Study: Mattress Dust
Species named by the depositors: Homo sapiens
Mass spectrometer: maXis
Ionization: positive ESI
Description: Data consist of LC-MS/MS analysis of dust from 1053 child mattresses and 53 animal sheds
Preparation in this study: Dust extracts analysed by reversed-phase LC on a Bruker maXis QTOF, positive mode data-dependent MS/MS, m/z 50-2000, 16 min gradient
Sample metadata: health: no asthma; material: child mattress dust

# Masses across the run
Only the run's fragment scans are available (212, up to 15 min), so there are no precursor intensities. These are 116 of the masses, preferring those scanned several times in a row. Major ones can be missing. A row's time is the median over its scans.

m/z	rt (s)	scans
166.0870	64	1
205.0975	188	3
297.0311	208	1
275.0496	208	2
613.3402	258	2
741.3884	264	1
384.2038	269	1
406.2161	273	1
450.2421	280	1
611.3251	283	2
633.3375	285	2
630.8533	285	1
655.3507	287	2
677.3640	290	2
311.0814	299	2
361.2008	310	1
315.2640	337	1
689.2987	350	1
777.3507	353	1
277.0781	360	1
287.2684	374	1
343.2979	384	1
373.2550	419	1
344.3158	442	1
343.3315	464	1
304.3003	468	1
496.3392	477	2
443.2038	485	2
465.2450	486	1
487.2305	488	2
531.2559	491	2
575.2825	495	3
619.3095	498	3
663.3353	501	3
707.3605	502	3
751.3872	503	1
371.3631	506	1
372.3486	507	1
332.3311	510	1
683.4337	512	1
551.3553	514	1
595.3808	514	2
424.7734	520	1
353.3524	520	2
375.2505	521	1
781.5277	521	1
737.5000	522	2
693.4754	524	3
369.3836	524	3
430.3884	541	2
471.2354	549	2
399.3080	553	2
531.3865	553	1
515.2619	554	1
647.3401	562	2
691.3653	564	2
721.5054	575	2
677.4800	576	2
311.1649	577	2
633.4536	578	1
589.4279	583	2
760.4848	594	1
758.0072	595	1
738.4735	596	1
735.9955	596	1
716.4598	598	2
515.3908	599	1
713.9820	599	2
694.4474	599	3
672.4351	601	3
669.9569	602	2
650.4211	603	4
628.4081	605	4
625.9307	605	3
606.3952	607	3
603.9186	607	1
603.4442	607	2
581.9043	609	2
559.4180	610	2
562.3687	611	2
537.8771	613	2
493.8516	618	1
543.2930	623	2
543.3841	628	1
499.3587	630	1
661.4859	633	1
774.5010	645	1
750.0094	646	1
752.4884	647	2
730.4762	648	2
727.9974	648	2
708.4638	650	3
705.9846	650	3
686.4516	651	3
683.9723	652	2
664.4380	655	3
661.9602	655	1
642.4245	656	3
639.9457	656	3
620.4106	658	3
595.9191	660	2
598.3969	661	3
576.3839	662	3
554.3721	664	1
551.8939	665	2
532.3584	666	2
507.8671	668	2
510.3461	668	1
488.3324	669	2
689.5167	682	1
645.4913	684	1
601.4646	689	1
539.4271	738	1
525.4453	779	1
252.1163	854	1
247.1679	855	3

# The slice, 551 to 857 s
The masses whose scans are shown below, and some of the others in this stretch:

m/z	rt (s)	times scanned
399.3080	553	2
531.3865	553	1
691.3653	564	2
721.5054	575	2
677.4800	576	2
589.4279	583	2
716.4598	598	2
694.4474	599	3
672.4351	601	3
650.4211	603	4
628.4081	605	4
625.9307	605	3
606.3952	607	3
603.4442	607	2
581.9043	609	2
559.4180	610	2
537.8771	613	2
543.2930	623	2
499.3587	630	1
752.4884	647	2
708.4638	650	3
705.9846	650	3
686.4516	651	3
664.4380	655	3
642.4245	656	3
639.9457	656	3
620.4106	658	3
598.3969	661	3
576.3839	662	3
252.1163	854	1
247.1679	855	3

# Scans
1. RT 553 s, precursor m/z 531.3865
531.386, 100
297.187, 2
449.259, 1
Best ion formula, uncertain: C27H56NaO8+. This ion alone may not settle the call.

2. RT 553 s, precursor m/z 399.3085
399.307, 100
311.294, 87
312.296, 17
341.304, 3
[M+Na]+ of C21H44O5; a weak lead is 2-[2-[2-(2-tridecan-7-yloxyethoxy)ethoxy]ethoxy]ethanol, CCCCCCC(CCCCCC)OCCOCCOCCOCCO or something close to it. Confidence 0.52. Likely class: Organooxygen compounds. This ion alone may not settle the call.
Peak assignments: 399.307 = C21H44NaO5+ (precursor); 311.294 = C20H39O2+

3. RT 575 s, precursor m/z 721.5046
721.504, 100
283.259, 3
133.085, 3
Best ion formula, uncertain: C36H74NaO12+. This ion alone may not settle the call.

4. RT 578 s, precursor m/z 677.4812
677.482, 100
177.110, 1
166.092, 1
Likely formula C34H70O11 ([M+Na]+, ion C34H70NaO11+). This ion alone may not settle the call. Confidence 0.89.

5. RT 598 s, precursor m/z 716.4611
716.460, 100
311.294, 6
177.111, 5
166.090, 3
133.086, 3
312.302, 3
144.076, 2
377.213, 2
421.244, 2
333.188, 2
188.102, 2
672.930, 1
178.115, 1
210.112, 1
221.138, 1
Best ion formula, uncertain: C34H70NO12S+. A better scan would help confirm this. Confidence 0.76.
Peak assignments: 716.460 = C34H70NO12S+ (precursor); 421.244 = C20H37O9+; 311.294 = C20H39O2+; 210.112 = C11H16NO3+

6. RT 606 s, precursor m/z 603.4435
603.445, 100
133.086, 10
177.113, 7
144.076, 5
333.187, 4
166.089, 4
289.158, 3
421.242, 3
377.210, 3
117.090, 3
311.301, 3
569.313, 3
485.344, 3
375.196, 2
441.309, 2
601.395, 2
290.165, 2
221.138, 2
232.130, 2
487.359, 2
Likely formula C31H64O9 ([M+Na]+, ion C31H64NaO9+). Confidence 0.72.
Peak assignments: 603.445 = C31H64NaO9+ (precursor); 487.359 = C25H52NaO7+ (loss of C6H12O2); 485.344 = C25H50NaO7+ (loss of C6H14O2); 441.309 = C21H45O9+ (loss of C10H19Na); 421.242 = C18H38NaO9+ (loss of C13H26); 375.196 = C16H32NaO8+; 333.187 = C14H30NaO7+; 117.090 = C6H13O2+
Structure candidates for C31H64O9 [M+Na]+, most likely first: CCCCCCCCCCCCCCCOCCOCCOCCOCCOCCOCCOCCOCCO (27%); CCCCCCCCCCCCCOCCOCCOCCOCCOCCOCCOCCOCCOCC (16%); CCCCCCCCCCCCOCC(C)OCC(C)OCC(C)OCCOCCOCCOCCOCCO (4%); something else (53%)

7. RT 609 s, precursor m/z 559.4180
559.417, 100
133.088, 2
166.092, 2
Best ion formula, uncertain: C29H60NaO8+. This ion alone may not settle the call.

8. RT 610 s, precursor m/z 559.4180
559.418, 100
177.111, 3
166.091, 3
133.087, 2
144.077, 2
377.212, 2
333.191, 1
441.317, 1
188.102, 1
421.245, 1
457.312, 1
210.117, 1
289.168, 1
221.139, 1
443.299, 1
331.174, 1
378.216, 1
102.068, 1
Likely formula C29H60O8 ([M+Na]+, ion C29H60NaO8+). Confidence 0.72. Likely class: Organooxygen compounds.
Peak assignments: 559.418 = C29H60NaO8+ (precursor); 457.312 = C23H46NaO7+ (loss of C6H14O); 443.299 = C22H44NaO7+ (loss of C7H16O); 441.317 = C23H46NaO6+ (loss of C6H14O2); 377.212 = C16H34NaO8+ (loss of C13H26); 333.191 = C14H30NaO7+; 331.174 = C14H28NaO7+; 289.168 = C14H25O6+
Structure candidates for C29H60O8 [M+Na]+, most likely first: CCCCCCCCCCCCCOCCOCCOCCOCCOCCOCCOCCOCC (36%); CCCCCCCCCCCCCCCOCCOCCOCCOCCOCCOCCOCCO (15%); CCCCCCCCCCCCOCCOCCOCCOCCOCCCCCOCCOCCO (4%); something else (45%)

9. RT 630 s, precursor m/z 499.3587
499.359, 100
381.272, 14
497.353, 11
Likely formula C26H52O7 ([M+Na]+, ion C26H52NaO7+). Confidence 0.74. Likely class: Fatty Acyls. A better scan would help confirm this.
Structure candidates for C26H52O7 [M+Na]+, most likely first: CCCCCCCCCCCCCCCC(=O)OCCOCCOCCOCCOCCO (33%); CCCCCCCCOCCOCCOCCOCCOCCOC(=O)CCCCCCC (5%); something else (62%)

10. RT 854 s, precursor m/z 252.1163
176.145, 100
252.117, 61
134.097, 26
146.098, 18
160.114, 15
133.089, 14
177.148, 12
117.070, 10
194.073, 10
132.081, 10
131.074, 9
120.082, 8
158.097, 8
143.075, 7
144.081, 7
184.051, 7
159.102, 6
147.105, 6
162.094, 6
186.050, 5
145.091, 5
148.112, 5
Ranked ion formulas (unconfirmed): C12H18N3OS+ 0.38. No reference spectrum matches.

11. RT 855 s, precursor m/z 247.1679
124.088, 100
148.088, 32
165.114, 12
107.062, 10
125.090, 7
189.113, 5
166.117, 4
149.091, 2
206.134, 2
Best ion formula, uncertain: C12H19N6+. Confidence 0.74.
Peak assignments: 189.113 = C10H13N4+ (loss of C2H6N2); 165.114 = C8H13N4+ (loss of C4H6N2); 148.088 = C8H10N3+ (loss of C4H9N3); 124.088 = C6H10N3+ (loss of C6H9N3); 107.062 = C6H7N2+ (loss of C6H12N4)

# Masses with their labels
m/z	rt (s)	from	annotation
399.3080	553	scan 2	tentatively 2-[2-[2-(2-tridecan-7-yloxyethoxy)ethoxy]ethoxy]ethanol or an isomer, C21H44O5 [M+Na]+, usually a lab contaminant
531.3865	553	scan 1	tentatively C27H56NaO8+
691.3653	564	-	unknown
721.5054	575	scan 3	tentatively C36H74NaO12+
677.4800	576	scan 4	probably C34H70O11 [M+Na]+
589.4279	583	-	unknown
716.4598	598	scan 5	tentatively C34H70NO12S+, in a PEG-type series, so probably a contaminant
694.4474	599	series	likely an ethoxylated polymer, in a series 44.026 Da apart in neutral mass
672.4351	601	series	likely an ethoxylated polymer, in a series 44.026 Da apart in neutral mass
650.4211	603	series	likely an ethoxylated polymer, in a series 44.026 Da apart in neutral mass
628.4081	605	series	likely an ethoxylated polymer, in a series 44.026 Da apart in neutral mass
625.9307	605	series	likely an ethoxylated polymer, in a series 44.026 Da apart in neutral mass
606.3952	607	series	likely an ethoxylated polymer, in a series 44.026 Da apart in neutral mass
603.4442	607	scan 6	probably C31H64O9 [M+Na]+
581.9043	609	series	likely an ethoxylated polymer, in a series 44.026 Da apart in neutral mass
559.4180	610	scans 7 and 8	probably C29H60O8 [M+Na]+
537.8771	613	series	likely an ethoxylated polymer, in a series 44.026 Da apart in neutral mass
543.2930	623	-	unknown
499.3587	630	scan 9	probably C26H52O7 [M+Na]+
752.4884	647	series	likely an ethoxylated polymer, in a series 44.026 Da apart in neutral mass
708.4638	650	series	likely an ethoxylated polymer, in a series 44.026 Da apart in neutral mass
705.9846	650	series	likely an ethoxylated polymer, in a series 44.026 Da apart in neutral mass
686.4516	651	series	likely an ethoxylated polymer, in a series 44.026 Da apart in neutral mass
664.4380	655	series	likely an ethoxylated polymer, in a series 44.026 Da apart in neutral mass
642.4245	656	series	likely an ethoxylated polymer, in a series 44.026 Da apart in neutral mass
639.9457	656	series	likely an ethoxylated polymer, in a series 44.026 Da apart in neutral mass
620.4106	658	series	likely an ethoxylated polymer, in a series 44.026 Da apart in neutral mass
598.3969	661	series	likely an ethoxylated polymer, in a series 44.026 Da apart in neutral mass
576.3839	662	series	likely an ethoxylated polymer, in a series 44.026 Da apart in neutral mass
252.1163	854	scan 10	unknown
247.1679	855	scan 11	tentatively C12H19N6+